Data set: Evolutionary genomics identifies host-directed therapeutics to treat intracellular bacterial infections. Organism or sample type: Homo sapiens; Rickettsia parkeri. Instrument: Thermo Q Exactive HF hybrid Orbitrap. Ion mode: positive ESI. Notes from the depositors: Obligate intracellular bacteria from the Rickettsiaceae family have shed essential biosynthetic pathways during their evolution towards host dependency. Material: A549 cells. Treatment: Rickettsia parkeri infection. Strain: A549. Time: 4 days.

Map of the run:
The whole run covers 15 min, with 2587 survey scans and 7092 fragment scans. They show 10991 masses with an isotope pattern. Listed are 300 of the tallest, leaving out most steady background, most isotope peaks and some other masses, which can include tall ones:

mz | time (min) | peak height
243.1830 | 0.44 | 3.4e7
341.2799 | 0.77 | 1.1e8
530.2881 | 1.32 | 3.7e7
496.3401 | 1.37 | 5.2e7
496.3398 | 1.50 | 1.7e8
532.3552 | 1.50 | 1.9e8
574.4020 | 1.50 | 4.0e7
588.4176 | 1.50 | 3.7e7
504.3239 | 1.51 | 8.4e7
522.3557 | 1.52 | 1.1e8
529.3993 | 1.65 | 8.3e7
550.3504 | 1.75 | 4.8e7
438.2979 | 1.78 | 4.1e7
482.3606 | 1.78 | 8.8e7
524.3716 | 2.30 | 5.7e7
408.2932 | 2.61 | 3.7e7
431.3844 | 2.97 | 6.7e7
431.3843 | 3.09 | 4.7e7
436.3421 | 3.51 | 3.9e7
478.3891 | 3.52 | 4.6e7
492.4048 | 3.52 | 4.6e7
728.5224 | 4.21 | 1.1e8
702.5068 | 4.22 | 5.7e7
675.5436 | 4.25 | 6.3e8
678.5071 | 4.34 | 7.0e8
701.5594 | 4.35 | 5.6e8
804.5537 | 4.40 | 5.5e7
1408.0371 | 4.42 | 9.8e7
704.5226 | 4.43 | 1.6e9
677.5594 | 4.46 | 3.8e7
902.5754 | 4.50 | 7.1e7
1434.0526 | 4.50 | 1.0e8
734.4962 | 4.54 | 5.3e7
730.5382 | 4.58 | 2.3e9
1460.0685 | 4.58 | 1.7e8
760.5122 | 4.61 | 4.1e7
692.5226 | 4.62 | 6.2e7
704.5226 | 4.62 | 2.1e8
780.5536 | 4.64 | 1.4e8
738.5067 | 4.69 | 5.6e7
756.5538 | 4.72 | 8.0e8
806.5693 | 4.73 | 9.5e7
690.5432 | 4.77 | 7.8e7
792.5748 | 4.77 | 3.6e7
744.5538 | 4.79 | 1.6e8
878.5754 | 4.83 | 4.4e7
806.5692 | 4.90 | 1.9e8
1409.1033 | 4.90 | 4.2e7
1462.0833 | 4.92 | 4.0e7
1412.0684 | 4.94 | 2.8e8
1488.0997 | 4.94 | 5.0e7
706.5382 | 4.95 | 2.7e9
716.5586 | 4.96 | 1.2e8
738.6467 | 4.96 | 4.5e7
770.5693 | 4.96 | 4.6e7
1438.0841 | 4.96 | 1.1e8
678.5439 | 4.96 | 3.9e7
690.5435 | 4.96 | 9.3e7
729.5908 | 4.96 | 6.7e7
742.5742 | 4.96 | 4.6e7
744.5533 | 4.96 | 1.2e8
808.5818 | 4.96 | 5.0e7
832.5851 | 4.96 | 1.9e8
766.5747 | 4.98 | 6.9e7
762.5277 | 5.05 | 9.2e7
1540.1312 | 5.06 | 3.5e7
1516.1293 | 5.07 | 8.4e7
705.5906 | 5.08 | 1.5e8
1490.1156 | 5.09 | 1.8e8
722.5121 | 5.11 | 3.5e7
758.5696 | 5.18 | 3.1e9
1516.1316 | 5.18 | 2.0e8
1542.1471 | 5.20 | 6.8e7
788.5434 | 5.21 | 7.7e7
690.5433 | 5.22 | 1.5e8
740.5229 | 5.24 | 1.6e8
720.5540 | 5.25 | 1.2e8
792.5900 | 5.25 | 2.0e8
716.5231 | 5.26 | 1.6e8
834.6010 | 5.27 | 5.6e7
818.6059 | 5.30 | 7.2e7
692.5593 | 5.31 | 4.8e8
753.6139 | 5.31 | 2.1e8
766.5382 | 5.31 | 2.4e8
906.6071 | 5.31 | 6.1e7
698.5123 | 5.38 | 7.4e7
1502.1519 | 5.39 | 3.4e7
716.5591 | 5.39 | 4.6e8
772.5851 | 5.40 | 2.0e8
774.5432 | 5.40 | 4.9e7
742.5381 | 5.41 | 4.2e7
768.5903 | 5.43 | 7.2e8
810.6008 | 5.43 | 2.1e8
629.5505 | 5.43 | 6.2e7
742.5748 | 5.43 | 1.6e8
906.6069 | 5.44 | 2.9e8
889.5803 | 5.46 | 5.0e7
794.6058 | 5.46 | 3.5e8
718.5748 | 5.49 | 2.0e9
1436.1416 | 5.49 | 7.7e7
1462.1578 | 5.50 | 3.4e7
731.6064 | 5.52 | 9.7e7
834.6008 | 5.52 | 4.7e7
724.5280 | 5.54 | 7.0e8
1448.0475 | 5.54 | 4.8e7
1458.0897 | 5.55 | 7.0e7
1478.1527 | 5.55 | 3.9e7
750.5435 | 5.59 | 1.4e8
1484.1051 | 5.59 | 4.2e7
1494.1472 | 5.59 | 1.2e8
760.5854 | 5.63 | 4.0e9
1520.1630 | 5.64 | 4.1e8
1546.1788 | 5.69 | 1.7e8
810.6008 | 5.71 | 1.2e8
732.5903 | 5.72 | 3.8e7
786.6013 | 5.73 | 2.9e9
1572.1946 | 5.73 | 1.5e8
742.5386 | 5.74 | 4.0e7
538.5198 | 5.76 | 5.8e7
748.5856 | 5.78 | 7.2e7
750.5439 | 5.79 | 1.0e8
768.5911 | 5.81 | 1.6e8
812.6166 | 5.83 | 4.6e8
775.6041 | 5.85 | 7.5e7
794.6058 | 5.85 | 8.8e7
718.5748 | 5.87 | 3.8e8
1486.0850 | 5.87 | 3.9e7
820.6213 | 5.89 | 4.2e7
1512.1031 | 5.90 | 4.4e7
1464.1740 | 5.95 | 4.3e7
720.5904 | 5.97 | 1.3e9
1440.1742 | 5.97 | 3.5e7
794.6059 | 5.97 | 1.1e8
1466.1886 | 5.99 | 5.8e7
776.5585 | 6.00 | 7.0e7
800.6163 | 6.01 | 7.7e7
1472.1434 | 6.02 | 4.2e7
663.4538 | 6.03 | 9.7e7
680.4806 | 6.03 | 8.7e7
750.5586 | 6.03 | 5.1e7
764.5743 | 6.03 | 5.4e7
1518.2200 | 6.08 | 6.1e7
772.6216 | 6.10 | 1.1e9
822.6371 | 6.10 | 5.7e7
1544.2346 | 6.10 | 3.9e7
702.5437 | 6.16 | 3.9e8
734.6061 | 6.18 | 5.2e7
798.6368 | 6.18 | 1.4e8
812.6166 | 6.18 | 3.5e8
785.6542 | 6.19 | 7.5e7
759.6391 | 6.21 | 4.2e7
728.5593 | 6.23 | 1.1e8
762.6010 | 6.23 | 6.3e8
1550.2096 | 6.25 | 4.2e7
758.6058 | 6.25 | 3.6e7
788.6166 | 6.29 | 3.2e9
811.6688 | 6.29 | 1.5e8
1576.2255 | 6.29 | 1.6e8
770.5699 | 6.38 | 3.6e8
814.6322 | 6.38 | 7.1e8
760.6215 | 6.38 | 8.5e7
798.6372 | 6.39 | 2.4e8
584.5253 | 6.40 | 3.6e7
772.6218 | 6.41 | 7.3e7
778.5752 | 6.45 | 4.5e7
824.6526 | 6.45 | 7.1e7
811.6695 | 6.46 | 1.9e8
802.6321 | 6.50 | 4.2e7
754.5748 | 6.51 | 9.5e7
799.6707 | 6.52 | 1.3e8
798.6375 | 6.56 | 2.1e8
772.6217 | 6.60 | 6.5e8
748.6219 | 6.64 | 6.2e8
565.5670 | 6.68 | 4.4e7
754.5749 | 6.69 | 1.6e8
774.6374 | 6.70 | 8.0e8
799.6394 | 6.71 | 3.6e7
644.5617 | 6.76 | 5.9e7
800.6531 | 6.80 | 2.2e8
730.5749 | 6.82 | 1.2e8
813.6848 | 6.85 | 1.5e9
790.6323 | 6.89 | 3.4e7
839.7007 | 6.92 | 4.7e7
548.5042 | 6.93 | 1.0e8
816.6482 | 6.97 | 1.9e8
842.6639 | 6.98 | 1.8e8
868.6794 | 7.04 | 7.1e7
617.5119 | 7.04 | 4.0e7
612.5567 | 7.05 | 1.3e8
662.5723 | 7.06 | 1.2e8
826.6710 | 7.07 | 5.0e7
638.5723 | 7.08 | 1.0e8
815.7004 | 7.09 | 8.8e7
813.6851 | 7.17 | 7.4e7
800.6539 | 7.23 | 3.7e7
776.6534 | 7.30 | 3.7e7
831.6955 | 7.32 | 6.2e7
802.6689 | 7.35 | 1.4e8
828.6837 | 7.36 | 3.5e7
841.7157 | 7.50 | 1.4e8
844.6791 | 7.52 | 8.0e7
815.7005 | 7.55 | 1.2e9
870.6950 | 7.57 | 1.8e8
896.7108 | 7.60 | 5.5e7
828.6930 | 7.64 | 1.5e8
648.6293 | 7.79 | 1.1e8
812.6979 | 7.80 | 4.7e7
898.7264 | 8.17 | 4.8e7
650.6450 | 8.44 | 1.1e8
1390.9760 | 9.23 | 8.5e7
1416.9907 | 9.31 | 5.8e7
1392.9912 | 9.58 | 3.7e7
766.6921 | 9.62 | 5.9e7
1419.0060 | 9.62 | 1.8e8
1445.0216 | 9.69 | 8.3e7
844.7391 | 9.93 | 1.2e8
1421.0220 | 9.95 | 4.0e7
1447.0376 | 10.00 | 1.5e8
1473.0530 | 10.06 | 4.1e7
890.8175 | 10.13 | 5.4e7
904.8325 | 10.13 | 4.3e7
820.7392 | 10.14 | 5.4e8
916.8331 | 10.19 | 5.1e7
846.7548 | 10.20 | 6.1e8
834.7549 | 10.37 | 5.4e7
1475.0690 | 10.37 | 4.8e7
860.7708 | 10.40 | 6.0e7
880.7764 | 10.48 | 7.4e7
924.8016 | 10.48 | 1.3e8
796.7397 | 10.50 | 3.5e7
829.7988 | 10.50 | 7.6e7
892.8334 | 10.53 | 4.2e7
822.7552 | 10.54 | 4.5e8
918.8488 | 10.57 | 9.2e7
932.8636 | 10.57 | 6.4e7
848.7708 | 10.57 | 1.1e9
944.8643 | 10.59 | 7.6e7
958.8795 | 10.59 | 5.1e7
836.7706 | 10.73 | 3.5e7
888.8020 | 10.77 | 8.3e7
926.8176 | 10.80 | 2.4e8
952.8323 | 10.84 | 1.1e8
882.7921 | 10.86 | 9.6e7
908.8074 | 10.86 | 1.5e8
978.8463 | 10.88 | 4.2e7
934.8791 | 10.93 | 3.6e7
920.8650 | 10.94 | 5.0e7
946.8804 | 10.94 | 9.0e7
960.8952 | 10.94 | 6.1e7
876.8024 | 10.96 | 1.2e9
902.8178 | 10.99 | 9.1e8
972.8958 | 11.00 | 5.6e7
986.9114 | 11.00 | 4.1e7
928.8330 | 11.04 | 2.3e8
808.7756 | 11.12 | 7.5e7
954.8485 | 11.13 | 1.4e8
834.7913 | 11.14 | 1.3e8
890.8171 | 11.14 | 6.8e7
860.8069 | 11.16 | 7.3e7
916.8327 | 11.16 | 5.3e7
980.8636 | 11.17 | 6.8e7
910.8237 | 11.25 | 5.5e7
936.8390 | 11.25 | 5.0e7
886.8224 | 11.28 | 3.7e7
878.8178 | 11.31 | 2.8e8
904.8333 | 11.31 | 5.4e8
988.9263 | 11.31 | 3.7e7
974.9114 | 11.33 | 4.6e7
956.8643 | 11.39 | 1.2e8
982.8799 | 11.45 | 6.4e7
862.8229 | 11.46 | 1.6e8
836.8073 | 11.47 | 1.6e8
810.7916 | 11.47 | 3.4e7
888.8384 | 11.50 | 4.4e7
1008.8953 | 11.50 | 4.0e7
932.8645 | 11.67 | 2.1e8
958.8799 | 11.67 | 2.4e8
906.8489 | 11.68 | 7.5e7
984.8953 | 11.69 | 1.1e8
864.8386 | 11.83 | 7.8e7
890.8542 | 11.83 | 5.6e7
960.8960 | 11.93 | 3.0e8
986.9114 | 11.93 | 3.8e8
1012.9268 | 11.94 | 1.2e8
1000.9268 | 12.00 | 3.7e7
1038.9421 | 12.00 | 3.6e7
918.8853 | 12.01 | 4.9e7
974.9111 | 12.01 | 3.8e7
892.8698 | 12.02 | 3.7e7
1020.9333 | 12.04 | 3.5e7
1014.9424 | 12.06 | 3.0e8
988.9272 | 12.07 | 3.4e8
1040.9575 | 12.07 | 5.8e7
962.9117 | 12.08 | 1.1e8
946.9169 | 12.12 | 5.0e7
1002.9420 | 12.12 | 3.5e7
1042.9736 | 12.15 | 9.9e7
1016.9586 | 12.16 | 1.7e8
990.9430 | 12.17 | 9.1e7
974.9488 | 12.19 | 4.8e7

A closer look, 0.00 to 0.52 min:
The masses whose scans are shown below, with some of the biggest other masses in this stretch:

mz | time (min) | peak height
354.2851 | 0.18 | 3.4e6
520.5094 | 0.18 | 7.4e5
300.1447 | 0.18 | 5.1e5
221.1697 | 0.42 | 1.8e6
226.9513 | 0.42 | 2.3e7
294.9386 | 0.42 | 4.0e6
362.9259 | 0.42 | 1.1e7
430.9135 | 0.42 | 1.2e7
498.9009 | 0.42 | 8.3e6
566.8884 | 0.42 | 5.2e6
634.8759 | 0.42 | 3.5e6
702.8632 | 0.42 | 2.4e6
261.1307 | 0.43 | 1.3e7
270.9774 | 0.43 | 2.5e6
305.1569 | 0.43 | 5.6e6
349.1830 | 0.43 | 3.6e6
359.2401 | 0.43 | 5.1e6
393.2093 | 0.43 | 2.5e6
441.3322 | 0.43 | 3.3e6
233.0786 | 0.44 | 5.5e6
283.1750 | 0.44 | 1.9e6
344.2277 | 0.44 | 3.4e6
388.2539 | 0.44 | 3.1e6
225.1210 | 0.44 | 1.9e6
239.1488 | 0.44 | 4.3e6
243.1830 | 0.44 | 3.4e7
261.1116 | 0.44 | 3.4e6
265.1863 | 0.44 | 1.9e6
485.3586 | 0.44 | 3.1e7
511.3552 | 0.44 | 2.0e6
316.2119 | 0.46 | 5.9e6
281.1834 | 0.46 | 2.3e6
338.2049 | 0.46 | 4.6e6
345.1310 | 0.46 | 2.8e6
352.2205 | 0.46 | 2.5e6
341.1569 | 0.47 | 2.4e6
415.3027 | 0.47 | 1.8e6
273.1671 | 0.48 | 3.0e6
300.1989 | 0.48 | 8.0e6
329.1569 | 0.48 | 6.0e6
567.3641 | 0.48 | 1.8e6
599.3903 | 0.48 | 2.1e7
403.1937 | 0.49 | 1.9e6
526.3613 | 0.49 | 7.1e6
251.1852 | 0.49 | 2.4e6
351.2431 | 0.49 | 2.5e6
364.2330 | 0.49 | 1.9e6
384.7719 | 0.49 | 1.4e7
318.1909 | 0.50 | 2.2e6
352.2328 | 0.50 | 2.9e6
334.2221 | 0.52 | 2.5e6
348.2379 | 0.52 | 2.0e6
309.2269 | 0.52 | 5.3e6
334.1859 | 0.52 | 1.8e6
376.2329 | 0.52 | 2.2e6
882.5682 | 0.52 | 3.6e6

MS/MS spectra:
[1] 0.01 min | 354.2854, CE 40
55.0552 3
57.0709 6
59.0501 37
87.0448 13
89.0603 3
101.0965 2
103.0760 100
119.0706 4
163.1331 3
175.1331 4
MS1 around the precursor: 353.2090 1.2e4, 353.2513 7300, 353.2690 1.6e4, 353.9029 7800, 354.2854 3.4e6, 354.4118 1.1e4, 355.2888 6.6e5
C17H40NO6+; most likely C17H36O6 as [M+NH4]+. No structure assigned.
Candidates for C17H36O6 [M+NH4]+, with the chance of each:
  CCCCOCCOCCOCOCCOCCOCCCC, p=0.38
  not listed, p=0.62
Annotated peaks:
  57.0709: C4H9+
  59.0501: C3H7O+
  87.0448: C4H7O2+
  103.0760: C5H11O2+
  119.0706: C5H11O3+

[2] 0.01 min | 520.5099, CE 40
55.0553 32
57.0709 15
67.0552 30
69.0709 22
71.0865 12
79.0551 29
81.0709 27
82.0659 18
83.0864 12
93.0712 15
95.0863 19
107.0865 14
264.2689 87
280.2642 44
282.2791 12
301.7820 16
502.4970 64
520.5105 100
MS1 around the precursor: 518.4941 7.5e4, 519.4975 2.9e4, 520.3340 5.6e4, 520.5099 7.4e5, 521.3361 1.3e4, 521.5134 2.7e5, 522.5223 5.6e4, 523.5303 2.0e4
Level 3: Cer 18:1;O2/16:0 | C34H67NO3 | [M+H-H2O]+.
Annotated peaks:
  55.0553: C4H7+
  57.0709: C4H9+
  67.0552: C5H7+
  69.0709: C5H9+
  71.0865: C5H11+
  79.0551: C6H7+
  81.0709: C6H9+
  82.0659: C5H8N+
  83.0864: C6H11+
  93.0712: C7H9+
  95.0863: C7H11+
  107.0865: C8H11+
  520.5105: precursor

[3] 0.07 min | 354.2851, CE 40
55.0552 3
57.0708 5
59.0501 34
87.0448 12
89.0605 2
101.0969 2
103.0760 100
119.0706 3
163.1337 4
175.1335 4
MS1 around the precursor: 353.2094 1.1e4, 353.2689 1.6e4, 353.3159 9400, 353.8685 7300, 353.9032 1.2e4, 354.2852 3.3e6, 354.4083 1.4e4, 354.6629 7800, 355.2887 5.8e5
C17H40NO6+; most likely C17H36O6 as [M+NH4]+. No structure assigned.
Candidates for C17H36O6 [M+NH4]+, with the chance of each:
  CCCCOCCOCCOCOCCOCCOCCCC, p=0.38
  not listed, p=0.62
Annotated peaks:
  57.0708: C4H9+
  59.0501: C3H7O+
  87.0448: C4H7O2+
  103.0760: C5H11O2+

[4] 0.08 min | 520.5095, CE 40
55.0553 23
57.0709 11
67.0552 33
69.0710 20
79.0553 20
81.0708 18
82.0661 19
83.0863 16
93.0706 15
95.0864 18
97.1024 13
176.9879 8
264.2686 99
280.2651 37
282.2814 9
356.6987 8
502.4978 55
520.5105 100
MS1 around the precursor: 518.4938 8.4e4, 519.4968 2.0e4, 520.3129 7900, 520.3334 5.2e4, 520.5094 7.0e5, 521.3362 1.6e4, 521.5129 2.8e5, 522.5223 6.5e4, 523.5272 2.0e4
[M+H-H2O]+ of Cer 18:1;O2/16:0, C34H67NO3 (rule-based lipid annotation).
Annotated peaks:
  55.0553: C4H7+
  57.0709: C4H9+
  67.0552: C5H7+
  69.0710: C5H9+
  79.0553: C6H7+
  81.0708: C6H9+
  82.0661: C5H8N+
  83.0863: C6H11+
  93.0706: C7H9+
  95.0864: C7H11+
  97.1024: C7H13+
  280.2651: C18H34NO+
  282.2814: C18H36NO+
  520.5105: precursor

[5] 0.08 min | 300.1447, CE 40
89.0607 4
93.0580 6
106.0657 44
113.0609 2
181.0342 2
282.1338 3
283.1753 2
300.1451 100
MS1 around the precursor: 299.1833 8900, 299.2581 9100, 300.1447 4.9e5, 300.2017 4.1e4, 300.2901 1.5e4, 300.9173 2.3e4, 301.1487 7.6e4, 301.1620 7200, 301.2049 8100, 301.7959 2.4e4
Ion C14H22NO6+; neutral C14H21NO6, RDBE 5; structure open.
Annotated peaks:
  89.0607: C4H9O2+
  93.0580: C6H7N+•
  106.0657: C7H8N+ (C7H14O6 lost)
  113.0609: C6H9O2+ (C8H13NO4 lost)
  300.1451: precursor

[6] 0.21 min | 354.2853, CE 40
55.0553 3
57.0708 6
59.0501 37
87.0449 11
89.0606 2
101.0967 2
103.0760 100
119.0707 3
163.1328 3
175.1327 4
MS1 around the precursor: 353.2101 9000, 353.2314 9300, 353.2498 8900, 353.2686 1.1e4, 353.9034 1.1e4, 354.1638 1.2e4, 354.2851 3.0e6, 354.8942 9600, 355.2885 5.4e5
C17H40NO6+; most likely C17H36O6 as [M+NH4]+. No structure assigned. Class: Organooxygen compounds.
Candidates for C17H36O6 [M+NH4]+, with the chance of each:
  CCCCOCCOCCOCOCCOCCOCCCC, p=0.38
  not listed, p=0.62
Annotated peaks:
  57.0708: C4H9+
  59.0501: C3H7O+
  87.0449: C4H7O2+
  103.0760: C5H11O2+

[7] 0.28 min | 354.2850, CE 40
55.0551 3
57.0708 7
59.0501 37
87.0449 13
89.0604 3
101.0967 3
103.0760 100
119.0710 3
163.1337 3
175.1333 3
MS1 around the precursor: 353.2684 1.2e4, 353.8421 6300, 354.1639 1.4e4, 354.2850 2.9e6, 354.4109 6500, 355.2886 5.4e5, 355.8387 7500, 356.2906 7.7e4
C17H40NO6+; most likely C17H36O6 as [M+NH4]+. No structure assigned.
Candidates for C17H36O6 [M+NH4]+, with the chance of each:
  CCCCOCCOCCOCOCCOCCOCCCC, p=0.38
  not listed, p=0.62
Annotated peaks:
  57.0708: C4H9+
  59.0501: C3H7O+
  87.0449: C4H7O2+
  103.0760: C5H11O2+

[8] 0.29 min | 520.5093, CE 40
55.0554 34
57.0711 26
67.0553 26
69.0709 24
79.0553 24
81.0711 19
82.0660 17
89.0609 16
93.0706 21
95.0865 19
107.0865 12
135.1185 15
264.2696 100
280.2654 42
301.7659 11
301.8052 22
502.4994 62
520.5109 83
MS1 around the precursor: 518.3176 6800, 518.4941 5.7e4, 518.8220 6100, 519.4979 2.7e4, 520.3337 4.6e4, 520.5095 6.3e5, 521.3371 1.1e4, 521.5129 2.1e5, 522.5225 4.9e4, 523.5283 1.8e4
ceramide; Cer 18:1;O2/16:0; C34H67NO3; [M+H-H2O]+. Double-bond positions are not determined.
Annotated peaks:
  55.0554: C4H7+
  57.0711: C4H9+
  67.0553: C5H7+
  69.0709: C5H9+
  79.0553: C6H7+
  81.0711: C6H9+
  82.0660: C5H8N+
  93.0706: C7H9+
  95.0865: C7H11+
  107.0865: C8H11+
  135.1185: C10H15+
  264.2696: C18H34N+
  280.2654: C18H34NO+
  520.5109: precursor

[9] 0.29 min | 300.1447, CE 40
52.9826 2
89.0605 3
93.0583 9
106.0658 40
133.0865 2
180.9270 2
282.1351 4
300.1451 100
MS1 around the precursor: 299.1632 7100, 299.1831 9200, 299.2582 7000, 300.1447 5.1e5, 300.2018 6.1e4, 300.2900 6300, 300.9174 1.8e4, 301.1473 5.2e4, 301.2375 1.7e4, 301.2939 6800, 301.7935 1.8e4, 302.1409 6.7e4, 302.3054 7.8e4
C14H22NO6+ fits the precursor's mass; [M+H]+ of C14H21NO6. Structure not assigned.
Annotated peaks:
  89.0605: C4H9O2+
  93.0583: C6H7N+•
  106.0658: C7H8N+ (C7H14O6 lost)
  133.0865: C6H13O3+ (C8H9NO3 lost)
  282.1351: C14H20NO5+ (H2O lost)
  300.1451: precursor

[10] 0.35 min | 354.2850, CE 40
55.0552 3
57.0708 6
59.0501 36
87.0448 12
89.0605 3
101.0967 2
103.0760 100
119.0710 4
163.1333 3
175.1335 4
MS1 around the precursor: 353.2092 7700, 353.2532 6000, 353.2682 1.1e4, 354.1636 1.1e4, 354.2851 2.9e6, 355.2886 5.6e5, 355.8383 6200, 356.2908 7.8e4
C17H40NO6+; most likely C17H36O6 as [M+NH4]+. No structure assigned.
Candidates for C17H36O6 [M+NH4]+, with the chance of each:
  CCCCOCCOCCOCOCCOCCOCCCC, p=0.38
  not listed, p=0.62
Annotated peaks:
  57.0708: C4H9+
  59.0501: C3H7O+
  87.0448: C4H7O2+
  103.0760: C5H11O2+

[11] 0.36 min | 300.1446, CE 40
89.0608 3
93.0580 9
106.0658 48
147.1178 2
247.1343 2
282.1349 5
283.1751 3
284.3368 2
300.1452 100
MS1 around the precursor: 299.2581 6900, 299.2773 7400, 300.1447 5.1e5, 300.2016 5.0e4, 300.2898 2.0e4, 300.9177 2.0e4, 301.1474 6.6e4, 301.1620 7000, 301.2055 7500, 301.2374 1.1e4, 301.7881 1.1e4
Formula C14H21NO6 ([M+H]+), rings plus double bonds: 5. No structure assigned.
Annotated peaks:
  89.0608: C4H9O2+
  93.0580: C6H7N+•
  106.0658: C7H8N+ (C7H14O6 lost)
  147.1178: C11H15+ (C3H7NO6 lost)
  282.1349: C14H20NO5+ (H2O lost)
  300.1452: precursor

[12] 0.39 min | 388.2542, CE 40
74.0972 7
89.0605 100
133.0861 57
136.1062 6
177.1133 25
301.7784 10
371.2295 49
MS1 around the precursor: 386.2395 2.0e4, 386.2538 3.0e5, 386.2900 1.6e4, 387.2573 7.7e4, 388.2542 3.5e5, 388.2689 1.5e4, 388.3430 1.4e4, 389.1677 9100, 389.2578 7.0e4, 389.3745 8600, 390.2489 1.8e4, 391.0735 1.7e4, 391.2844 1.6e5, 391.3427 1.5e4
Octaethylene glycol, OCCOCCOCCOCCOCCOCCOCCOCCO; C16H34O9, [M+NH4]+. No standard was run. Class: Organooxygen compounds.
Candidates for C16H34O9 [M+NH4]+, with the chance of each:
  Octaethylene glycol, OCCOCCOCCOCCOCCOCCOCCOCCO, p=0.91
  not listed, p=0.09
Annotated peaks:
  89.0605: C4H9O2+ (piece *CCOCCO)
  133.0861: C6H13O3+ (piece *CCOCCOCCO)
  177.1133: C8H17O4+ (piece *CCOCCOCCOCCO)
  371.2295: C16H35O9+ (NH3 lost)

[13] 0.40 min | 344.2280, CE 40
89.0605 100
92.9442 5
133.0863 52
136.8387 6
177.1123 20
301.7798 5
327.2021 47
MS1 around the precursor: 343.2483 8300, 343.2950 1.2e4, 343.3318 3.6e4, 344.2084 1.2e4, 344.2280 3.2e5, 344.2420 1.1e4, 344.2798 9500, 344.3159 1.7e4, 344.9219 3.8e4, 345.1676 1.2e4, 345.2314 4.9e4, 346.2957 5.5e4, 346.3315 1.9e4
heptaethylene glycol, OCCOCCOCCOCCOCCOCCOCCO; C14H30O8, [M+NH4]+. No standard was run.
Candidates for C14H30O8 [M+NH4]+, with the chance of each:
  heptaethylene glycol, OCCOCCOCCOCCOCCOCCOCCO, p=0.95
  not listed, p=0.05
Annotated peaks:
  89.0605: C4H9O2+ (piece *CCOCCO)
  133.0863: C6H13O3+ (piece *CCOCCOCCO)
  177.1123: C8H17O4+ (piece *CCOCCOCCOCCO)

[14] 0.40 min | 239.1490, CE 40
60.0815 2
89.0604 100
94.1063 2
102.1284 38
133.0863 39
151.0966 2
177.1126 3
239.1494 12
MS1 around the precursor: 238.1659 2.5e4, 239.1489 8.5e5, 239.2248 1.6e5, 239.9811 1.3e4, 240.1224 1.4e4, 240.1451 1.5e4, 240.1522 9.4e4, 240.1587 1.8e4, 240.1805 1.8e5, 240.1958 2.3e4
Tentatively pentaethylene glycol, OCCOCCOCCOCCOCCO (C10H22O6, [M+H]+).
Candidates for C10H22O6 [M+H]+, with the chance of each:
  pentaethylene glycol, OCCOCCOCCOCCOCCO, p=0.58
  not listed, p=0.42
Annotated peaks:
  89.0604: C4H9O2+ (C6H14O4 lost)
  133.0863: C6H13O3+ (C4H10O3 lost)
  239.1494: precursor

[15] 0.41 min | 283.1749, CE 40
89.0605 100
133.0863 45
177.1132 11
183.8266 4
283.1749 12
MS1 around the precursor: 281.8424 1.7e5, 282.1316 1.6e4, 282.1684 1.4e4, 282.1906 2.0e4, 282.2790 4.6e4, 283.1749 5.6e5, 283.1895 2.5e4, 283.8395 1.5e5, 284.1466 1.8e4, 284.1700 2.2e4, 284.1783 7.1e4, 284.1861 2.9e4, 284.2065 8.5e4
Hexaethylene glycol, OCCOCCOCCOCCOCCOCCO; C12H26O7, [M+H]+. No standard was run. Class: Organooxygen compounds.
Candidates for C12H26O7 [M+H]+, with the chance of each:
  Hexaethylene glycol, OCCOCCOCCOCCOCCOCCO, p=0.94
  not listed, p=0.06
Annotated peaks:
  89.0605: C4H9O2+ (piece *CCOCCO)
  133.0863: C6H13O3+ (piece *CCOCCOCCO)
  177.1132: C8H17O4+ (piece *CCOCCOCCOCCO)
  283.1749: precursor

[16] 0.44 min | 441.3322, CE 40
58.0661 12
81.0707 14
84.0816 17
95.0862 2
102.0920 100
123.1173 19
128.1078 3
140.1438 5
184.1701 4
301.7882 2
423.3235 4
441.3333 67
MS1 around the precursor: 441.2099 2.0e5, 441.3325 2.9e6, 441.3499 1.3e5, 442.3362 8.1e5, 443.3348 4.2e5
C24H45N2O5+; most likely C24H44N2O5 as [M+H]+. No structure assigned.
Candidates for C24H44N2O5 [M+H]+, with the chance of each:
  CC1(C)CC(OC(=O)CCC(=O)OC2CC(C)(C)N(CCO)C(C)(C)C2)CC(C)(C)N1 (in silico), p=0.16
  not listed, p=0.84
Annotated peaks:
  58.0661: C3H8N+
  81.0707: C6H9+
  84.0816: C5H10N+
  102.0920: C5H12NO+
  123.1173: C9H15+
  140.1438: C9H18N+
  423.3235: C24H43N2O4+ (H2O lost)
  441.3333: precursor

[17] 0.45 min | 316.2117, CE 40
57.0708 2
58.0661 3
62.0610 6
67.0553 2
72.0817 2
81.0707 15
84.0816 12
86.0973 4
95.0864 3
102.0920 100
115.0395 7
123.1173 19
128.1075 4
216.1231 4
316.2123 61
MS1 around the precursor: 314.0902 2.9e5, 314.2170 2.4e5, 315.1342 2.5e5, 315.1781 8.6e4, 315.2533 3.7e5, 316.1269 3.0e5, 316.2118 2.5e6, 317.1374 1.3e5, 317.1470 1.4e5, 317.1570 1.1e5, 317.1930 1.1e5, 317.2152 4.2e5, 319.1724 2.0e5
C16H30NO5+; most likely C16H29NO5 as [M+H]+. No structure assigned.
Candidates for C16H29NO5 [M+H]+, with the chance of each:
  COC(=O)CCC(=O)OCCN1C(C)(C)CC(O)CC1(C)C, p=0.10
  CC1(C)CC(OC(=O)CCCC(=O)O)CC(C)(C)N1CCO (in silico), p=0.04
  COC(=O)CCC(=O)OC1CC(C)(C)N(CCO)C(C)(C)C1 (in silico), p=0.04
  not listed, p=0.82
Annotated peaks:
  62.0610: C2H8NO+
  81.0707: C6H9+
  84.0816: C5H10N+
  86.0973: C5H12N+
  102.0920: C5H12NO+
  115.0395: C5H7O3+
  123.1173: C9H15+ (C7H15NO5 lost)
  128.1075: C7H14NO+ (C9H16O4 lost)
  316.2123: precursor

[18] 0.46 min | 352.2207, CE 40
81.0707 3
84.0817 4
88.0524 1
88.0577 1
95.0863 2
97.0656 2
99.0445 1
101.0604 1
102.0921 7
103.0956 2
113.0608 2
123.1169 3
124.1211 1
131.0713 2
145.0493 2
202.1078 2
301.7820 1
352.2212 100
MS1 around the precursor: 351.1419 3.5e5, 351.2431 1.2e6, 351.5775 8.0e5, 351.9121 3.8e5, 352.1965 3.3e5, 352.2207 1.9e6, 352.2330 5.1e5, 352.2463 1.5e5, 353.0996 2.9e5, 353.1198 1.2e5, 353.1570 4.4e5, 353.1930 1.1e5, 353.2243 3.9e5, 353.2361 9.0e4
Best ion formula, uncertain: C16H31N3NaO4+. The call may need more than this one scan.
Annotated peaks:
  81.0707: C6H9+
  84.0817: C5H10N+
  95.0863: C7H11+
  97.0656: C6H9O+
  99.0445: C5H7O2+
  101.0604: C5H9O2+
  102.0921: C5H12NO+
  113.0608: C6H9O2+
  123.1169: C9H15+
  131.0713: C6H11O3+
  202.1078: C9H16NO4+ (C7H15N2Na lost)
  352.2212: precursor

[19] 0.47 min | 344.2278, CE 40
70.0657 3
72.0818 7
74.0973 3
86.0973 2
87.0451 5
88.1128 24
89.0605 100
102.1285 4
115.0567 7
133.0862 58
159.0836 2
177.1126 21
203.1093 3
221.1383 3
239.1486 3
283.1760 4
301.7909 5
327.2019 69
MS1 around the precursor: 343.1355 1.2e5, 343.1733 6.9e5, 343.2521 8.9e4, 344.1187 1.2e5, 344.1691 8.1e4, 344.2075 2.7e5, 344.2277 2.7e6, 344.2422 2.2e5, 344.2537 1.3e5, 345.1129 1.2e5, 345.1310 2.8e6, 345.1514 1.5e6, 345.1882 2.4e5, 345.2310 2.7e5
Ion formula C14H34NO8+; adduct and structure open. Class: Organooxygen compounds.
Annotated peaks:
  87.0451: C4H7O2+
  89.0605: C4H9O2+
  133.0862: C6H13O3+
  177.1126: C8H17O4+
  283.1760: C12H27O7+ (C2H7NO lost)

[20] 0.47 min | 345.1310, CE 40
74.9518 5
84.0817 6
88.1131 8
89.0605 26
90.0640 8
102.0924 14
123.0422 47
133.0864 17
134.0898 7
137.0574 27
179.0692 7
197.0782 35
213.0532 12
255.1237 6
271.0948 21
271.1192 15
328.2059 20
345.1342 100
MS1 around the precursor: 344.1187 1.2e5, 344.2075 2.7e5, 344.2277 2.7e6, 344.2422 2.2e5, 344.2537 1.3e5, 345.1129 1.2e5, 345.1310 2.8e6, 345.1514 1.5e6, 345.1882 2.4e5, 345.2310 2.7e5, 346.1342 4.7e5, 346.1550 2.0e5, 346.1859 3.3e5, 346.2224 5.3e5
Fragments with one fitting formula: 133.0864 C6H13O3+, 102.0924 C5H12NO+, 89.0605 C4H9O2+, 88.1131 C5H14N+, 84.0817 C5H10N+. No formula scored well. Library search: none.

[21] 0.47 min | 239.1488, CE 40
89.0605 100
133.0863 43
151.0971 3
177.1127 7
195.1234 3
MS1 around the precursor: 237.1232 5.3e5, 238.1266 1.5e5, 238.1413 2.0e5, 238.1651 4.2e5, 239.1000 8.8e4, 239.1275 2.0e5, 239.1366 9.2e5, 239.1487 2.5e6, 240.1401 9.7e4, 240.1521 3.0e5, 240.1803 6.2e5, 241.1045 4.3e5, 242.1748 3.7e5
[M+H]+ of C10H22O6, probably pentaethylene glycol, OCCOCCOCCOCCOCCO.
Candidates for C10H22O6 [M+H]+, with the chance of each:
  pentaethylene glycol, OCCOCCOCCOCCOCCO, p=0.90
  not listed, p=0.10
Annotated peaks:
  89.0605: C4H9O2+ (piece *CCOCCO)
  133.0863: C6H13O3+ (piece *CCOCCOCCO)
  177.1127: C8H17O4+ (piece *CCOCCOCCOCCO)

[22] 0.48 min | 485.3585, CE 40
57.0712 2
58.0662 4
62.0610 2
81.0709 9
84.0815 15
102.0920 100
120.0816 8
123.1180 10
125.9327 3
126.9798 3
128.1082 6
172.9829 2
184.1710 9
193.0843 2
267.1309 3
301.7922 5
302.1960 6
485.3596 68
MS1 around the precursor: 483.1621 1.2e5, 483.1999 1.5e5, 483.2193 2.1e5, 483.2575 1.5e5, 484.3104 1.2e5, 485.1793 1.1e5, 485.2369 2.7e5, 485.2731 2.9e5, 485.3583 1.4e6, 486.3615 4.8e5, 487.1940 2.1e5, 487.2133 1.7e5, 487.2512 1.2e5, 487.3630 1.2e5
[M+H]+ of C26H48N2O6, probably CC1(C)CC(OC(=O)CCC(=O)OC2CC(C)(C)N(CCO)C(C)(C)C2)CC(C)(C)N1CCO.
Candidates for C26H48N2O6 [M+H]+, with the chance of each:
  CC1(C)CC(OC(=O)CCC(=O)OC2CC(C)(C)N(CCO)C(C)(C)C2)CC(C)(C)N1CCO, p=0.70
  CCON1C(C)(C)CC(OC(=O)CCC(=O)OC2CC(C)(C)N(OCC)C(C)(C)C2)CC1(C)C, p=0.04
  not listed, p=0.26
Annotated peaks:
  58.0662: C3H8N+
  81.0709: C6H9+
  84.0815: C5H10N+ tetrahydropyridinium (piperidine type)
  102.0920: C5H12NO+
  120.0816: C8H10N+
  123.1180: C9H15+
  128.1082: C7H14NO+
  184.1710: C11H22NO+ (piece *C1CC(C)(C)N(CCO)C(C)(C)C1)
  485.3596: precursor

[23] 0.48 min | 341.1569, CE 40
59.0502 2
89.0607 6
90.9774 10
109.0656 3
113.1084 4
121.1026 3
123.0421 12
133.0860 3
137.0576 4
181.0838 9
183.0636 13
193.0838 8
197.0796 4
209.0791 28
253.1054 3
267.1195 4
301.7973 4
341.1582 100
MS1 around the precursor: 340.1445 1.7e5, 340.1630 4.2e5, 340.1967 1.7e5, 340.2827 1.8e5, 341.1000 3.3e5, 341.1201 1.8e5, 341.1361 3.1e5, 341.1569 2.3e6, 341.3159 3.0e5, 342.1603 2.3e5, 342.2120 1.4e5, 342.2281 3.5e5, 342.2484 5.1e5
C15H26NaO7+; most likely C15H26O7 as [M+Na]+. No structure assigned. Another ion of the same compound would help confirm this.
Annotated peaks:
  59.0502: C3H7O+
  89.0607: C4H9O2+
  109.0656: C7H9O+
  121.1026: C9H13+
  123.0421: C5H8NaO2+
  133.0860: C6H13O3+
  137.0576: C6H10NaO2+
  181.0838: C8H14NaO3+ (C7H12O4 lost)
  183.0636: C7H12NaO4+ (C8H14O3 lost)
  193.0838: C9H14NaO3+ (C6H12O4 lost)
  197.0796: C8H14NaO4+ (C7H12O3 lost)
  209.0791: C9H14NaO4+ (C6H12O3 lost)
  253.1054: C11H18NaO5+ (C4H8O2 lost)
  341.1582: precursor

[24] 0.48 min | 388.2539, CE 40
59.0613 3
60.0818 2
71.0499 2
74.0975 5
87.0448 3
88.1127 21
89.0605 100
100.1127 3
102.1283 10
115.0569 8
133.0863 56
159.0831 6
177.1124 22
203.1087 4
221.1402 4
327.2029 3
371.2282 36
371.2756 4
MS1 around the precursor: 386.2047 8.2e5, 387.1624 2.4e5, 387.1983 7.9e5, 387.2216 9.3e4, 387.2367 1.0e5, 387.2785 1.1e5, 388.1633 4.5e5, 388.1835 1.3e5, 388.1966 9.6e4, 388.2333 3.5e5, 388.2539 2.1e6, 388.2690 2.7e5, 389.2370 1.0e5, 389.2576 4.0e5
Ion formula C16H38NO9+; adduct and structure open.
Annotated peaks:
  89.0605: C4H9O2+
  133.0863: C6H13O3+
  177.1124: C8H17O4+
  203.1087: C13H15O2+

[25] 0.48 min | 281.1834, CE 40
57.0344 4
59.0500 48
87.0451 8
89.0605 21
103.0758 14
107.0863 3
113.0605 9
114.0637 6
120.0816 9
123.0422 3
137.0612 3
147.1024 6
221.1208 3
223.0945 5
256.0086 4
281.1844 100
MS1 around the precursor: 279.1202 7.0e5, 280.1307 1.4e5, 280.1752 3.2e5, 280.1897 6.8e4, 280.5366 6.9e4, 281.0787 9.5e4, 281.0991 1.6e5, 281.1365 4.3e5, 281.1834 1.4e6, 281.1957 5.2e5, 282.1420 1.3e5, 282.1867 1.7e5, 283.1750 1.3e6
Fragments with one fitting formula: 147.1024 C7H15O3+, 113.0605 C6H9O2+, 103.0758 C5H11O2+, 89.0605 C4H9O2+, 87.0451 C4H7O2+, 59.0500 C3H7O+, 57.0344 C3H5O+. Tentative formulas, best first: C13H26N2NaO3+, score 0.13. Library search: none.

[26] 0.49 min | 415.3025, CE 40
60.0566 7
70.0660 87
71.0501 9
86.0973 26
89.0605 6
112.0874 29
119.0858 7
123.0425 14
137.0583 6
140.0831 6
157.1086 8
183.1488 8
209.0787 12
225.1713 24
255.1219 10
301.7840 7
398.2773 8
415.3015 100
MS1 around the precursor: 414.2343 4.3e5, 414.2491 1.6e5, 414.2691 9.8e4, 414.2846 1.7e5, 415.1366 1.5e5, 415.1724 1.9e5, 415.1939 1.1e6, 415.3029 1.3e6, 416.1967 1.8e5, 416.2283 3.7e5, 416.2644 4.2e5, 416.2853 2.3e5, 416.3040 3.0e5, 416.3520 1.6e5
Tentative formulas, best first: C19H39N6O4+, score 0.54. If right, neutral C19H38N6O4, [M+H]+. Assuming C19H39N6O4+: fragment formulas: 209.0787 C7H9N6O2+, 157.1086 C6H13N4O+, 140.0831 C6H10N3O+, 119.0858 C9H11+, 112.0874 C5H10N3+, 86.0973 C5H12N+, 71.0501 C4H7O+, 70.0660 C4H8N+. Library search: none. The spectrum may be mixed.

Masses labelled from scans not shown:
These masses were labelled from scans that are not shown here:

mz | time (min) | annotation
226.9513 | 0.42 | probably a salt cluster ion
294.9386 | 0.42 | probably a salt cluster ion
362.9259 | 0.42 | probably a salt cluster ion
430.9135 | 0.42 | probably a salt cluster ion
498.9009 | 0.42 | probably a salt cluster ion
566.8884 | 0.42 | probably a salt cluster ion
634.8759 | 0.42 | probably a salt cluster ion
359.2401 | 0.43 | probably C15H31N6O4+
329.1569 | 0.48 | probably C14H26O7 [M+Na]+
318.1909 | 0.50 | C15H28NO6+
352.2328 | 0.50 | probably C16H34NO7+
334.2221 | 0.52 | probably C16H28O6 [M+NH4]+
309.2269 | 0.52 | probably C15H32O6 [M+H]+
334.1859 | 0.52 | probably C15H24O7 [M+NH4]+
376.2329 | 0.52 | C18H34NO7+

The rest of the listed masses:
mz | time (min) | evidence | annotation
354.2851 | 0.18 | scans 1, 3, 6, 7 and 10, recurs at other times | probably C17H36O6 [M+NH4]+ (perhaps background, or a peak's tail)
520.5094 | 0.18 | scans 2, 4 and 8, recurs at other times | Cer 18:1;O2/16:0, C34H67NO3 [M+H-H2O]+ (perhaps background, or a peak's tail)
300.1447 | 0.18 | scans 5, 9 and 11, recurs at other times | probably C14H21NO6 [M+H]+ (perhaps background, or a peak's tail)
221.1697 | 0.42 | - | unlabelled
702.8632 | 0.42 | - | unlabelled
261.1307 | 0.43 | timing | probably [M+Na]+ of the molecule that gives 239.1488 (likely pentaethylene glycol), usually a lab contaminant
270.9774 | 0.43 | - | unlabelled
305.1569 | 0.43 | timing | probably [M+Na]+ of the molecule that gives 283.1750 (Hexaethylene glycol), usually a lab contaminant
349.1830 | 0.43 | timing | probably [M+Na]+ of the molecule that gives 344.2277 (heptaethylene glycol), usually a lab contaminant
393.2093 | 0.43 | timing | probably [M+Na]+ of the molecule that gives 388.2539 (Octaethylene glycol), usually a lab contaminant
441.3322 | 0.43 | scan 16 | probably C24H44N2O5 [M+H]+
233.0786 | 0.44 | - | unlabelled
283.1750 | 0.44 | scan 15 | Hexaethylene glycol, C12H26O7 [M+H]+, usually a lab contaminant
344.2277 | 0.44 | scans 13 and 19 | heptaethylene glycol, C14H30O8 [M+NH4]+, usually a lab contaminant
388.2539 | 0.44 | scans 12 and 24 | Octaethylene glycol, C16H34O9 [M+NH4]+, usually a lab contaminant
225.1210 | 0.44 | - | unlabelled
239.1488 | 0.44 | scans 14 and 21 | likely pentaethylene glycol, C10H22O6 [M+H]+, usually a lab contaminant
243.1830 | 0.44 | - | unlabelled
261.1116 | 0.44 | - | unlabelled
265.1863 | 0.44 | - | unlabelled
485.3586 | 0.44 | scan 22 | likely CC1(C)CC(OC(=O)CCC(=O)OC2CC(C)(C)N(CCO)C(C)(C)C2)CC(C)(C)N1CCO, C26H48N2O6 [M+H]+, usually a lab contaminant
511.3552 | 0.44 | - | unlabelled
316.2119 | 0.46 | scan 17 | probably C16H29NO5 [M+H]+
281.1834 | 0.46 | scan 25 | unlabelled
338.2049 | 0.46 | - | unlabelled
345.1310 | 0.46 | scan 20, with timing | probably [M+K]+ of the molecule that gives 329.1569 (C14H26O7)
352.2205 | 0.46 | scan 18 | tentatively C16H31N3NaO4+
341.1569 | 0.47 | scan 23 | probably C15H26O7 [M+Na]+
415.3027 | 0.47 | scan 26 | unlabelled
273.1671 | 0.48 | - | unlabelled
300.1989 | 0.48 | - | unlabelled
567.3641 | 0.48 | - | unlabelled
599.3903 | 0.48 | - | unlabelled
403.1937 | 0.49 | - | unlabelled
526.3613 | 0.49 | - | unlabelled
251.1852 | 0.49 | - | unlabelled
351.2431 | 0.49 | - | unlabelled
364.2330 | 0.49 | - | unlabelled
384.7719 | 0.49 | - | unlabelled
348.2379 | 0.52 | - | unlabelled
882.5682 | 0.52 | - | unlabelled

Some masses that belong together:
- At 0.44 min, 2 masses probably come from one molecule, heptaethylene glycol (C14H30O8), usually a lab contaminant: 344.2277 [M+NH4]+ and 349.1830 [M+Na]+.
- At 0.44 min, 2 masses probably come from one molecule, Octaethylene glycol (C16H34O9), usually a lab contaminant: 388.2539 [M+NH4]+ and 393.2093 [M+Na]+.
- At 0.44 min, 2 masses probably come from one molecule, Hexaethylene glycol (C12H26O7), usually a lab contaminant: 283.1750 [M+H]+ and 305.1569 [M+Na]+.
- At 0.44 min, 2 masses probably come from one molecule, likely pentaethylene glycol (C10H22O6), usually a lab contaminant: 239.1488 [M+H]+ and 261.1307 [M+Na]+.
- At 0.48 min, 2 masses probably come from one molecule, C14H26O7: 329.1569 [M+Na]+ and 345.1310 [M+K]+.